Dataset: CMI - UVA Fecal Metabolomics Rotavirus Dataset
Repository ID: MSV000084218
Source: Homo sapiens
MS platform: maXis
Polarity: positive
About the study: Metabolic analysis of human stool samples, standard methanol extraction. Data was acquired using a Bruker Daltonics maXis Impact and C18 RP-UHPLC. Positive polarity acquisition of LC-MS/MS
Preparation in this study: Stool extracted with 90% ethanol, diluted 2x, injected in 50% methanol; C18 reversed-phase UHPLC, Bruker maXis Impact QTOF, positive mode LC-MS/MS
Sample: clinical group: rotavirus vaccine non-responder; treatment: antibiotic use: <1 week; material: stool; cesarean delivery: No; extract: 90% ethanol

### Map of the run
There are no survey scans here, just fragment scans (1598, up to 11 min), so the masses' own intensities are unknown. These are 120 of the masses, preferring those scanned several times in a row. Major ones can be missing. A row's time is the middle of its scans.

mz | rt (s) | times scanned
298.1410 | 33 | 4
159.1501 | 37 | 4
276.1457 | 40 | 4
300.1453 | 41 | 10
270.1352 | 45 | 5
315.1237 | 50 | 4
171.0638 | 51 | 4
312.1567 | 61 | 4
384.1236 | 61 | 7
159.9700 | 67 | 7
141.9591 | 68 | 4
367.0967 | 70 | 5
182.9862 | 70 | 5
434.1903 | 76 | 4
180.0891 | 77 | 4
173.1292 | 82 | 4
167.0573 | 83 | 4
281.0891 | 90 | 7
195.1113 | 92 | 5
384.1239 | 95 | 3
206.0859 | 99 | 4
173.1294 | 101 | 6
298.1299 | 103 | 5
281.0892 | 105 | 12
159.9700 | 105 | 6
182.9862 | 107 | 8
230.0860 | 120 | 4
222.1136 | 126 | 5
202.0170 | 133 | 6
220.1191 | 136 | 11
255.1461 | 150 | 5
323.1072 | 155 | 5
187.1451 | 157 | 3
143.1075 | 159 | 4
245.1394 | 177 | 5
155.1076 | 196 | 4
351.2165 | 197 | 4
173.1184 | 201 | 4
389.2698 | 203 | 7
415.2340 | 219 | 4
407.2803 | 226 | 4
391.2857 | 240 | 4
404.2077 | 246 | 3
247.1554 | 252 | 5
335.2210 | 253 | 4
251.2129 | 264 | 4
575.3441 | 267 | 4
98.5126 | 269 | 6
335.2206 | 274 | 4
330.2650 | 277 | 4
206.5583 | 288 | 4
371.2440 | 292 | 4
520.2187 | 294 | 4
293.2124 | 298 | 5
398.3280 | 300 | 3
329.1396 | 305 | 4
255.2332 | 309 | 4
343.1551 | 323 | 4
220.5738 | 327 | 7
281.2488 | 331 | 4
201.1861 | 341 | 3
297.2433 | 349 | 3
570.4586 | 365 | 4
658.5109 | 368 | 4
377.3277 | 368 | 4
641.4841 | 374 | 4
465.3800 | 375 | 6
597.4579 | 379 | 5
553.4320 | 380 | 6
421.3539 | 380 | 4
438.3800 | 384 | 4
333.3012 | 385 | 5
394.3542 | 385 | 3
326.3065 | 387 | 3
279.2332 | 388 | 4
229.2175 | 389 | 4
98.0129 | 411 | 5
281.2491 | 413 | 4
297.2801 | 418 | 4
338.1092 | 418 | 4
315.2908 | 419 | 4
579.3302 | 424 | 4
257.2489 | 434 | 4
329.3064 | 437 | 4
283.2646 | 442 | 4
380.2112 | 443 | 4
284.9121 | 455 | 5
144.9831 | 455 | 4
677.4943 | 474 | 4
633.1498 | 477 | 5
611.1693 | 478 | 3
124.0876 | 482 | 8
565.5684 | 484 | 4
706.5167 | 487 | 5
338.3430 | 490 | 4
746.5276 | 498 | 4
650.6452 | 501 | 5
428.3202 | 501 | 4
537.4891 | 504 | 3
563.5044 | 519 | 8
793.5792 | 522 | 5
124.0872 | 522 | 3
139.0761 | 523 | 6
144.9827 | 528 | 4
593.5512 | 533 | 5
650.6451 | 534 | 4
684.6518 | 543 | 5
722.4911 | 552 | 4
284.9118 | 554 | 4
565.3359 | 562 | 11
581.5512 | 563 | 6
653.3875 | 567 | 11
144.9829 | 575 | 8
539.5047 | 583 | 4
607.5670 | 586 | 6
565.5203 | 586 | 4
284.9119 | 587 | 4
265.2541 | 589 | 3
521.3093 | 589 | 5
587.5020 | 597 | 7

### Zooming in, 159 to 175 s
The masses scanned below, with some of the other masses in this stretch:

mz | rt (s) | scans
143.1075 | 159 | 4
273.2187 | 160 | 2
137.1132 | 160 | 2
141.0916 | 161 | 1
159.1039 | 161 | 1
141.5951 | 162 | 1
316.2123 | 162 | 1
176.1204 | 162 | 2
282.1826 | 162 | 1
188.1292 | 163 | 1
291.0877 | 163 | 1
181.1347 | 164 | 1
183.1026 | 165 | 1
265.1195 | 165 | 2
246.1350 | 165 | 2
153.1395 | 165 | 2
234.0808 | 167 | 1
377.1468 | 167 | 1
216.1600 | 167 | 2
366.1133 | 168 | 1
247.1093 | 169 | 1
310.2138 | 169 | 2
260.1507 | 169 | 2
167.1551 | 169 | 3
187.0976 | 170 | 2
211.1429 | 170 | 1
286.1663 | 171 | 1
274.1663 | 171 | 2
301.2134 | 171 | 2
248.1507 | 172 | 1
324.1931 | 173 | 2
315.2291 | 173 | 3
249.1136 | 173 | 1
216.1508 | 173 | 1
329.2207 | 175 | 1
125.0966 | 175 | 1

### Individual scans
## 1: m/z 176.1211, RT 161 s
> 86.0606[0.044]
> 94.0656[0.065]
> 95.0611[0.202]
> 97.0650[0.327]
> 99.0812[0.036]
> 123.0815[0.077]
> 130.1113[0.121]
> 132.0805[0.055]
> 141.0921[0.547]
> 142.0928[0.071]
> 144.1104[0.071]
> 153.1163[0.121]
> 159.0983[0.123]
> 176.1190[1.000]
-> Small ions: 123.0815 C8H11O+.

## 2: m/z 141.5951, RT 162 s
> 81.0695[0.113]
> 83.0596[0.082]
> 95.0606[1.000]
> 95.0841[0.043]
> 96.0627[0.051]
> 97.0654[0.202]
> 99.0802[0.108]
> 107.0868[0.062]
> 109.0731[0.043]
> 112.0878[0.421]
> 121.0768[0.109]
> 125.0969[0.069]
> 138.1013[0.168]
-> Unassigned.

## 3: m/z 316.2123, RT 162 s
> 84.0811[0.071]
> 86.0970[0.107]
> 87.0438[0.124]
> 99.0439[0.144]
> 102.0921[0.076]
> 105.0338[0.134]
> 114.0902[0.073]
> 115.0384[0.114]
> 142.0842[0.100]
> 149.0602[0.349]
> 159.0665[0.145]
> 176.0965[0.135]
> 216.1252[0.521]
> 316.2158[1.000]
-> Small ions: 102.0921 C5H12NO+, 87.0438 C4H7O2+, 86.0970 C5H12N+, 84.0811 C5H10N+. Commonly read as 86.0970 (leucine or isoleucine immonium), though other structures fit.

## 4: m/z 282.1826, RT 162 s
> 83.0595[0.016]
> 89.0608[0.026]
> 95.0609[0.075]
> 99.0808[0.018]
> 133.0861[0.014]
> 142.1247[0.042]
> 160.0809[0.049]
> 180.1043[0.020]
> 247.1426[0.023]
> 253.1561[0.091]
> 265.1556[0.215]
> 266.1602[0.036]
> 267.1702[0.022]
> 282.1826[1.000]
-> Composition C14H24N3O3+; not identified further. Estimated probability 0.97.
Peaks:
95.0609 = C5H7N2+ (loss of C9H17NO3)
99.0808 = C6H11O+ (loss of C8H13N3O2)
253.1561 = C13H21N2O3+ (loss of CH3N)
265.1556 = C14H21N2O3+ (loss of NH3)
282.1826 = C14H24N3O3+ precursor
Structure candidates for C14H23N3O3 [M+H]+, most likely first:
O=C(O)CCCCCCCC(=O)NCCc1cnc[nH]1 (in silico): 12%
3-(1H-imidazol-5-yl)-2-(octanoylamino)propanoic acid, CCCCCCCC(=O)NC(Cc1cnc[nH]1)C(=O)O: 6%
His-C8:0, CCCCCCCC(=O)NC(Cc1ncc[nH]1)C(=O)O: 5%
other: 77%

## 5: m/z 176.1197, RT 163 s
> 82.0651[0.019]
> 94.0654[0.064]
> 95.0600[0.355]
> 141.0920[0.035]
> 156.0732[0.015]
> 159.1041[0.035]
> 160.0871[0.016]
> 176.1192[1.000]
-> Likely formula C10H13N3 ([M+H]+, ion C10H14N3+). Estimated probability 0.93.
Peaks:
82.0651 = C5H8N+ (loss of C5H6N2)
94.0654 = C6H8N+ (loss of C4H6N2)
95.0600 = C5H7N2+ (loss of C5H7N)
160.0871 = C9H10N3+ (loss of CH4)
176.1192 = C10H14N3+ precursor

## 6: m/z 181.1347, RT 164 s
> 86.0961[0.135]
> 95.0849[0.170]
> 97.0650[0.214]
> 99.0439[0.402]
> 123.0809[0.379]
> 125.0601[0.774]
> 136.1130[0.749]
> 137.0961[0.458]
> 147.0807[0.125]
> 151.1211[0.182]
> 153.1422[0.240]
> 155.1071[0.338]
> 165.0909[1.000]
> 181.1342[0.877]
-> Tentative composition C10H17N2O+. This spectrum alone may not be enough to confirm it.

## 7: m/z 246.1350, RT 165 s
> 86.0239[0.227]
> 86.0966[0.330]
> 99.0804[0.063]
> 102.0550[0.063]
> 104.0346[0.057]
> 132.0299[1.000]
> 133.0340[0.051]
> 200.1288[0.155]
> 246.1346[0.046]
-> Likely formula C11H19NO5 ([M+H]+, ion C11H20NO5+). Estimated probability 1.00.
Peaks:
86.0239 = C3H4NO2+ (loss of C8H16O3)
86.0966 = C5H12N+ (loss of C6H8O5)
99.0804 = C6H11O+ (loss of C5H9NO4)
102.0550 = C4H8NO2+ (loss of C7H12O3)
104.0346 = C3H6NO3+ (loss of C8H14O2)
132.0299 = C4H6NO4+ (loss of C7H14O)
200.1288 = C10H18NO3+ (loss of CH2O2)
246.1346 = C11H20NO5+ precursor
Structure candidates for C11H19NO5 [M+H]+, most likely first:
CCCCCC(=O)CC(NCC(=O)O)C(=O)O (in silico): 20%
other: 80%

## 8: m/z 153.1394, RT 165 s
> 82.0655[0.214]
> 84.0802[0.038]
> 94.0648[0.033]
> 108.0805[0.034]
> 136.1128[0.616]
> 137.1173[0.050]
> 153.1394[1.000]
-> Composition C9H17N2+; not identified further. Estimated probability 1.00.
Peaks:
82.0655 = C5H8N+ (loss of C4H9N)
84.0802 = C5H10N+ (loss of C4H7N)
94.0648 = C6H8N+ (loss of C3H9N)
108.0805 = C7H10N+ (loss of C2H7N)
136.1128 = C9H14N+ (loss of NH3)
153.1394 = C9H17N2+ precursor

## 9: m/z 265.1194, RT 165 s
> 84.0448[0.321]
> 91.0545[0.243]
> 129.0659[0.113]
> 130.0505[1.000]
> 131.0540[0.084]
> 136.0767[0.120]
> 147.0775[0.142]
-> Putatively Phenylacetylglutamine (C13H16N2O4, [M+H]+): NC(=O)CCC(NC(=O)Cc1ccccc1)C(=O)O. (Organic acids and derivatives / Carboxylic acids and derivatives).
Peaks:
84.0448 = C4H6NO+ (loss of C9H11NO3)
91.0545 = C7H7+ benzyl/tropylium
129.0659 = C5H9N2O2+ (loss of C8H8O2)
130.0505 = C5H8NO3+ (*C(CCC(N)=O)C(=O)O)
136.0767 = C8H10NO+ (*NC(=O)Cc1ccccc1)
147.0775 = C5H11N2O3+ (*NC(CCC(N)=O)C(=O)O)

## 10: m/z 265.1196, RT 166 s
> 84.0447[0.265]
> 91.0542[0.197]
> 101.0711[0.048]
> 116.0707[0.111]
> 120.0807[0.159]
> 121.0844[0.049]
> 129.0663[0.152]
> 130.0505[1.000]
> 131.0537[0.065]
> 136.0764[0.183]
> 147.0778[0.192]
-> Level 2: Phenylacetylglutamine | C13H16N2O4 | [M+H]+ | NC(=O)CCC(NC(=O)Cc1ccccc1)C(=O)O Isomers are not excluded. Compound class: Organic acids and derivatives / Carboxylic acids and derivatives.
Peaks:
84.0447 = C4H6NO+ (loss of C9H11NO3)
91.0542 = C7H7+ benzyl/tropylium
101.0711 = C4H9N2O+ (loss of C9H8O3)
129.0663 = C5H9N2O2+ (loss of C8H8O2)
130.0505 = C5H8NO3+ (*C(CCC(N)=O)C(=O)O)
136.0764 = C8H10NO+ (*NC(=O)Cc1ccccc1)
147.0778 = C5H11N2O3+ (*NC(CCC(N)=O)C(=O)O)

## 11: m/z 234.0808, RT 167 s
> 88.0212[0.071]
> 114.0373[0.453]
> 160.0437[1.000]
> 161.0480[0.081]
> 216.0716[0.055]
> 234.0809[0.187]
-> Likely formula C9H15NO4S ([M+H]+, ion C9H16NO4S+). Estimated probability 0.98.
Peaks:
88.0212 = C3H6NS+ (loss of C6H10O4)
114.0373 = C5H8NS+ (loss of C4H8O4)
160.0437 = C6H10NO2S+ (loss of C3H6O2)
234.0809 = C9H16NO4S+ precursor
Structure candidates for C9H15NO4S [M+H]+, most likely first:
CC(C(=O)O)C1NC(C(=O)O)C(C)(C)S1 (in silico): 22%
other: 78%

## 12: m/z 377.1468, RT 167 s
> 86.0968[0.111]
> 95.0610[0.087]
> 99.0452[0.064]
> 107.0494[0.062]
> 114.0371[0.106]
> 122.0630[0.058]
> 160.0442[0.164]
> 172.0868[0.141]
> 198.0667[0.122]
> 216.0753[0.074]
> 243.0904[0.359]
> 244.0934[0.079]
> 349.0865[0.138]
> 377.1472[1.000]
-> [M+H]+ of C17H20N4O6; best candidate, uncertain: Riboflavin, Cc1cc2nc3c(=O)[nH]c(=O)nc-3n(CC(O)C(O)C(O)CO)c2cc1C. Estimated probability 0.58.
Peaks:
86.0968 = C5H12N+
95.0610 = C5H7N2+
99.0452 = C5H7O2+
107.0494 = C7H7O+
172.0868 = C10H10N3+
198.0667 = C11H8N3O+ (loss of C6H13NO5)
216.0753 = C8H12N2O5+•
243.0904 = C14H13NO3+•
377.1472 = C17H21N4O6+ precursor
Structure candidates for C17H20N4O6 [M+H]+, most likely first:
Riboflavin, Cc1cc2nc3c(=O)[nH]c(=O)nc-3n(CC(O)C(O)C(O)CO)c2cc1C: 58%
Cc1ccc2c(nc3c(=O)[nH]c(=O)nc-3n2CC(O)C(O)C(O)CO)c1C: 12%
Cc1ccc2nc3c(=O)[nH]c(=O)nc-3n(CC(O)C(O)C(O)CO)c2c1C: 3%
other: 27%

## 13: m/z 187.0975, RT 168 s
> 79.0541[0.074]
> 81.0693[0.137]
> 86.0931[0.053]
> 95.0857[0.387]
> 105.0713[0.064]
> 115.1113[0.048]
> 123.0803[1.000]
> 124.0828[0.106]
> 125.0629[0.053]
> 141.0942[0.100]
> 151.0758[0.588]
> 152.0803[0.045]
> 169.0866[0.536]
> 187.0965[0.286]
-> Likely formula C9H14O4 ([M+H]+, ion C9H15O4+). Estimated probability 0.91.
Peaks:
79.0541 = C6H7+ (loss of C3H8O4)
81.0693 = C6H9+ (loss of C3H6O4)
95.0857 = C7H11+ (loss of C2H4O4)
115.1113 = C7H15O+ (loss of C2O3)
123.0803 = C8H11O+ (loss of CH2O2 + H2O)
151.0758 = C9H11O2+ (loss of 2 H2O)
169.0866 = C9H13O3+ (loss of H2O)
187.0965 = C9H15O4+ precursor

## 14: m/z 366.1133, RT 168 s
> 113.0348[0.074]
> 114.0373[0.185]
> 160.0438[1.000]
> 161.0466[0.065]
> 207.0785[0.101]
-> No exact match. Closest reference: Phenethicillin, CC(Oc1ccccc1)C(=O)NC1C(=O)N2C1SC(C)(C)C2C(=O)O ([M+H]+ 365.1166), shifted by +0.9952 (+N -CH). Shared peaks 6, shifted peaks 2. So [M+H]+ of C16H19N3O5S. The link is tentative.
Peaks:
113.0348 = C4H5N2O2+
114.0373 = C5H8NS+
160.0438 = C6H10NO2S+

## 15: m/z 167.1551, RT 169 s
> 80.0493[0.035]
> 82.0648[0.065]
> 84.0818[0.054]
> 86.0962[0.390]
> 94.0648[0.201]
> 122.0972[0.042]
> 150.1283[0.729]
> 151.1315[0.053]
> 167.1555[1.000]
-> Composition C10H19N2+; not identified further. Estimated probability 1.00.
Peaks:
80.0493 = C5H6N+ (loss of C5H13N)
82.0648 = C5H8N+ (loss of C5H11N)
84.0818 = C5H10N+ (loss of C5H9N)
86.0962 = C5H12N+ (loss of C5H7N)
94.0648 = C6H8N+ (loss of C4H11N)
122.0972 = C8H12N+ (loss of C2H7N)
150.1283 = C10H16N+ (loss of NH3)
167.1555 = C10H19N2+ precursor

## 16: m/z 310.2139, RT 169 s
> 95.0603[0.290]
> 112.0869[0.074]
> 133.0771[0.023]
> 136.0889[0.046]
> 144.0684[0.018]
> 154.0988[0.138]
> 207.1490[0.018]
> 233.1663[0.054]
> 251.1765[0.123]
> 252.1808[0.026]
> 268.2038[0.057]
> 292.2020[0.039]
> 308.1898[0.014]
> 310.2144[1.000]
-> Likely formula C16H27N3O3 ([M+H]+, ion C16H28N3O3+). Estimated probability 0.83.
Peaks:
95.0603 = C5H7N2+
112.0869 = C5H10N3+ (loss of C11H18O3)
133.0771 = C8H9N2+ (loss of C8H19NO3)
136.0889 = C9H12O+•
154.0988 = C7H12N3O+ (loss of C9H16O2)
207.1490 = C12H19N2O+ (loss of C4H9NO2)
233.1663 = C14H21N2O+ (loss of C2H7NO2)
251.1765 = C14H23N2O2+ (loss of C2H5NO)
268.2038 = C14H26N3O2+ (loss of C2H2O)
292.2020 = C16H26N3O2+ (loss of H2O)
310.2144 = C16H28N3O3+ precursor

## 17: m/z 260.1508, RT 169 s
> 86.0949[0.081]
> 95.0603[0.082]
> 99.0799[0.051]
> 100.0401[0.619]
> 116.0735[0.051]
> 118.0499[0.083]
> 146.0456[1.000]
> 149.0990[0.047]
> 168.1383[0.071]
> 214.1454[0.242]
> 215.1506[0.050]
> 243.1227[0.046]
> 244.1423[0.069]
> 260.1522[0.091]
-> Likely formula C12H21NO5 ([M+H]+, ion C12H22NO5+). Estimated probability 0.94. Likely class: Carboxylic acids and derivatives.
Peaks:
99.0799 = C6H11O+ (loss of C6H11NO4)
100.0401 = C4H6NO2+ (loss of C8H16O3)
118.0499 = C4H8NO3+ (loss of C8H14O2)
146.0456 = C5H8NO4+ (loss of C7H14O)
168.1383 = C10H18NO+ (loss of C2H4O4)
214.1454 = C11H20NO3+ (loss of CH2O2)
243.1227 = C12H19O5+ (loss of NH3)
260.1522 = C12H22NO5+ precursor
Structure candidates for C12H21NO5 [M+H]+, most likely first:
CCCCCC(=O)CC(NC(C)C(=O)O)C(=O)O (in silico): 20%
other: 80%

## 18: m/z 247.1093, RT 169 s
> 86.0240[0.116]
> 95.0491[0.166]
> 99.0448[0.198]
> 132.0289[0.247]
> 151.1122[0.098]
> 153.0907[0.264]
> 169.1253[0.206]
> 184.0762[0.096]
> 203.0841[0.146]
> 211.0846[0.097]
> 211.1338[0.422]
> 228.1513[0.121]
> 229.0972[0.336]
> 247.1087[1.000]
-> Tentative composition C13H15N2O3+.

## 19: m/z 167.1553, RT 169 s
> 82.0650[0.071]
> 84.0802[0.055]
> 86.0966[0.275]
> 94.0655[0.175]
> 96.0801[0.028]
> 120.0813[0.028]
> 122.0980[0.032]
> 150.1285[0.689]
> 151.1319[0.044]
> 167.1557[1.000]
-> Composition C10H19N2+; not identified further. Estimated probability 1.00.
Peaks:
82.0650 = C5H8N+ (loss of C5H11N)
84.0802 = C5H10N+ (loss of C5H9N)
86.0966 = C5H12N+ (loss of C5H7N)
94.0655 = C6H8N+ (loss of C4H11N)
96.0801 = C6H10N+ (loss of C4H9N)
150.1285 = C10H16N+ (loss of NH3)
167.1557 = C10H19N2+ precursor

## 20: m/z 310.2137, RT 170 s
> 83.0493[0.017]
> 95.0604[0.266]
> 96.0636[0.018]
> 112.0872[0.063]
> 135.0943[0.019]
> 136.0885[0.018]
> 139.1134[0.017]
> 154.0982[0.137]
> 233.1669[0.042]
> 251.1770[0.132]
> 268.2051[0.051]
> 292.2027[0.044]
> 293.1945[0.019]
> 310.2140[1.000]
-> Likely formula C16H27N3O3 ([M+H]+, ion C16H28N3O3+). Estimated probability 0.83.
Peaks:
83.0493 = C5H7O+
95.0604 = C5H7N2+
112.0872 = C5H10N3+ (loss of C11H18O3)
154.0982 = C7H12N3O+ (loss of C9H16O2)
233.1669 = C14H21N2O+ (loss of C2H7NO2)
251.1770 = C14H23N2O2+ (loss of C2H5NO)
292.2027 = C16H26N3O2+ (loss of H2O)
310.2140 = C16H28N3O3+ precursor

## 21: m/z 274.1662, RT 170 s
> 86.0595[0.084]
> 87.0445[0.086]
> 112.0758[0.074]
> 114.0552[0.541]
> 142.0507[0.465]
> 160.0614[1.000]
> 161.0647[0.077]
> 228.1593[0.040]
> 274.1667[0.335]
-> Likely formula C13H23NO5 ([M+H]+, ion C13H24NO5+). Estimated probability 0.99. Likely class: Carboxylic acids and derivatives.
Peaks:
86.0595 = C4H8NO+ (loss of C9H16O4)
87.0445 = C4H7O2+ (loss of C9H17NO3)
112.0758 = C6H10NO+ (loss of C7H14O4)
114.0552 = C5H8NO2+ (loss of C8H16O3)
142.0507 = C6H8NO3+ (loss of C7H16O2)
160.0614 = C6H10NO4+ (loss of C7H14O)
228.1593 = C12H22NO3+ (loss of CH2O2)
274.1667 = C13H24NO5+ precursor
Structure candidates for C13H23NO5 [M+H]+, most likely first:
CCCCCC(=O)CC(NCCCC(=O)O)C(=O)O (in silico): 21%
other: 79%

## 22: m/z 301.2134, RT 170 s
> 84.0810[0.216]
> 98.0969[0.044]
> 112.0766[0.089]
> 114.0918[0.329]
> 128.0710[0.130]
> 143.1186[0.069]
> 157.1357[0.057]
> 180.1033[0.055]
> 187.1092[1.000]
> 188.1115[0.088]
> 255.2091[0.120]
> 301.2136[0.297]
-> Composition C15H29N2O4+; not identified further. Estimated probability 0.98. Likely class: Carboxylic acids and derivatives.
Peaks:
84.0810 = C5H10N+
98.0969 = C6H12N+
112.0766 = C6H10NO+ (loss of C9H19NO3)
114.0918 = C6H12NO+ (loss of C9H17NO3)
128.0710 = C6H10NO2+ (loss of C9H19NO2)
143.1186 = C7H15N2O+ (loss of C8H14O3)
187.1092 = C8H15N2O3+ (loss of C7H14O)
301.2136 = C15H29N2O4+ precursor

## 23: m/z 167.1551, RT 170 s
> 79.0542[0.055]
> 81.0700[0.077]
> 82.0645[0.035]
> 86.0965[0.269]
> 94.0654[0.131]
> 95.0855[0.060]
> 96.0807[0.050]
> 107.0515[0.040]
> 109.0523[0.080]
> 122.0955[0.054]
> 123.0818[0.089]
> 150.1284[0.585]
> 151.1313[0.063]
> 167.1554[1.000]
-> Composition C10H19N2+; not identified further. Estimated probability 1.00.
Peaks:
79.0542 = C6H7+ (loss of C4H12N2)
81.0700 = C6H9+ (loss of C4H10N2)
82.0645 = C5H8N+ (loss of C5H11N)
86.0965 = C5H12N+ (loss of C5H7N)
94.0654 = C6H8N+ (loss of C4H11N)
95.0855 = C7H11+ (loss of C3H8N2)
96.0807 = C6H10N+ (loss of C4H9N)
150.1284 = C10H16N+ (loss of NH3)
167.1554 = C10H19N2+ precursor

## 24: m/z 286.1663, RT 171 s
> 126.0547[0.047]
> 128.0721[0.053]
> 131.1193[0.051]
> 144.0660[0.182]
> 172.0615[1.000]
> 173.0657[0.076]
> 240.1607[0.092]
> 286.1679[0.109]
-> Likely formula C14H23NO5 ([M+H]+, ion C14H24NO5+). Estimated probability 0.93.
Peaks:
126.0547 = C6H8NO2+ (loss of C8H16O3)
144.0660 = C6H10NO3+ (loss of C8H14O2)
172.0615 = C7H10NO4+ (loss of C7H14O)
240.1607 = C13H22NO3+ (loss of CH2O2)

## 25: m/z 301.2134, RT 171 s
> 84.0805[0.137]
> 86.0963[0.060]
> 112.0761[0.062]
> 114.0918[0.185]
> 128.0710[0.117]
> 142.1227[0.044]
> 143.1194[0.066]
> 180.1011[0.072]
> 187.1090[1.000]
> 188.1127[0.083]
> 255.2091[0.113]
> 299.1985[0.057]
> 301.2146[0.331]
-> Composition C15H29N2O4+; not identified further. Estimated probability 0.98. Likely class: Carboxylic acids and derivatives.
Peaks:
84.0805 = C5H10N+
86.0963 = C5H12N+
112.0761 = C6H10NO+ (loss of C9H19NO3)
114.0918 = C6H12NO+ (loss of C9H17NO3)
128.0710 = C6H10NO2+ (loss of C9H19NO2)
142.1227 = C8H16NO+ (loss of C7H13NO3)
143.1194 = C7H15N2O+ (loss of C8H14O3)
187.1090 = C8H15N2O3+ (loss of C7H14O)
301.2146 = C15H29N2O4+ precursor

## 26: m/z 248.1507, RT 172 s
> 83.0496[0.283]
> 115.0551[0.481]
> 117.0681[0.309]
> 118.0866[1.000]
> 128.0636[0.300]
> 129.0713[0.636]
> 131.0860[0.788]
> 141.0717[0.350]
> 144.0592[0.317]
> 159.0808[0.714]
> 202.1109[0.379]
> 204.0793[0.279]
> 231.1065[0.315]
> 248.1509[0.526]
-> Tentative composition C11H22NO5+. A better scan would help confirm this. Some main peaks are unassigned, so the spectrum may be mixed.

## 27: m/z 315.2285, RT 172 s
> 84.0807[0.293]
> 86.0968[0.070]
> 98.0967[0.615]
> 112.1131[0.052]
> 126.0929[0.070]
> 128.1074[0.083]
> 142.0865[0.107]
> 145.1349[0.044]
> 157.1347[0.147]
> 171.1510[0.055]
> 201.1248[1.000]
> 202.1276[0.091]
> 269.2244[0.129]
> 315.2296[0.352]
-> Tentative composition C16H31N2O4+. Estimated probability 0.77.
Peaks:
84.0807 = C5H10N+
86.0968 = C5H12N+
98.0967 = C6H12N+
112.1131 = C7H14N+
128.1074 = C7H14NO+ (loss of C9H17NO3)
142.0865 = C7H12NO2+ (loss of C9H19NO2)
145.1349 = C7H17N2O+ (loss of C9H14O3)
157.1347 = C8H17N2O+ (loss of C8H14O3)
201.1248 = C9H17N2O3+ (loss of C7H14O)
269.2244 = C15H29N2O2+ (loss of CH2O2)
315.2296 = C16H31N2O4+ precursor

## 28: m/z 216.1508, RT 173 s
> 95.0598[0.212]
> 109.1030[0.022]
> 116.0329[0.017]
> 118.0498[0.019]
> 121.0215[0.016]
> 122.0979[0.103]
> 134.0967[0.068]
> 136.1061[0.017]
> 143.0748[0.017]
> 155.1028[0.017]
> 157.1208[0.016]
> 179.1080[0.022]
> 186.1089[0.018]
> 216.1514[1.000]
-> Small ions: 134.0967 C9H12N+.

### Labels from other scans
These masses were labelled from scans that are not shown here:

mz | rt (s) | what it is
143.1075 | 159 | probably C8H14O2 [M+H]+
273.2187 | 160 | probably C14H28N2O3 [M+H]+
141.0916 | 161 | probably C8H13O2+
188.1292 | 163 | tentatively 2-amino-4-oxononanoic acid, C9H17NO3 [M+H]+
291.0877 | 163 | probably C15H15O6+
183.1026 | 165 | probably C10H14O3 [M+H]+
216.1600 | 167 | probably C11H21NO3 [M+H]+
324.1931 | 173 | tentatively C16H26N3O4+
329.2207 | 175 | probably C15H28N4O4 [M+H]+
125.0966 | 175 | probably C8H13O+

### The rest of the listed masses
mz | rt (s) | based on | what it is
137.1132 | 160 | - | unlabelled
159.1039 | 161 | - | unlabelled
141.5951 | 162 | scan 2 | unlabelled
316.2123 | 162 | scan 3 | unlabelled
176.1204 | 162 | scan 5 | probably C10H13N3 [M+H]+
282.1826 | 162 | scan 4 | C14H24N3O3+
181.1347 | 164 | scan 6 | tentatively C10H17N2O+
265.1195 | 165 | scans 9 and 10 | putatively Phenylacetylglutamine, C13H16N2O4 [M+H]+
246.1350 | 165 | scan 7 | probably C11H19NO5 [M+H]+
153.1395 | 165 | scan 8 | C9H17N2+
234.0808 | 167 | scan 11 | probably C9H15NO4S [M+H]+
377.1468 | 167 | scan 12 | tentatively Riboflavin, C17H20N4O6 [M+H]+
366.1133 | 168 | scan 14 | probably C16H19N3O5S [M+H]+
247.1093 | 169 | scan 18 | tentatively C13H15N2O3+
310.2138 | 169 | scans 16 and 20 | probably C16H27N3O3 [M+H]+
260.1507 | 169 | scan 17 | probably C12H21NO5 [M+H]+
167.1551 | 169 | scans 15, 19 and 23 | C10H19N2+
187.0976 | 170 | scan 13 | probably C9H14O4 [M+H]+
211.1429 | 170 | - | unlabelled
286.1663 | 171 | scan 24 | probably C14H23NO5 [M+H]+
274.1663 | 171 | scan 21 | probably C13H23NO5 [M+H]+
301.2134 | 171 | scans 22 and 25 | C15H29N2O4+
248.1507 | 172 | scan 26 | tentatively C11H22NO5+ (the spectrum may be mixed)
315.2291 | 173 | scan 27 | tentatively C16H31N2O4+
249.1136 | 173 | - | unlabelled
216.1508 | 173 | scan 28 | unlabelled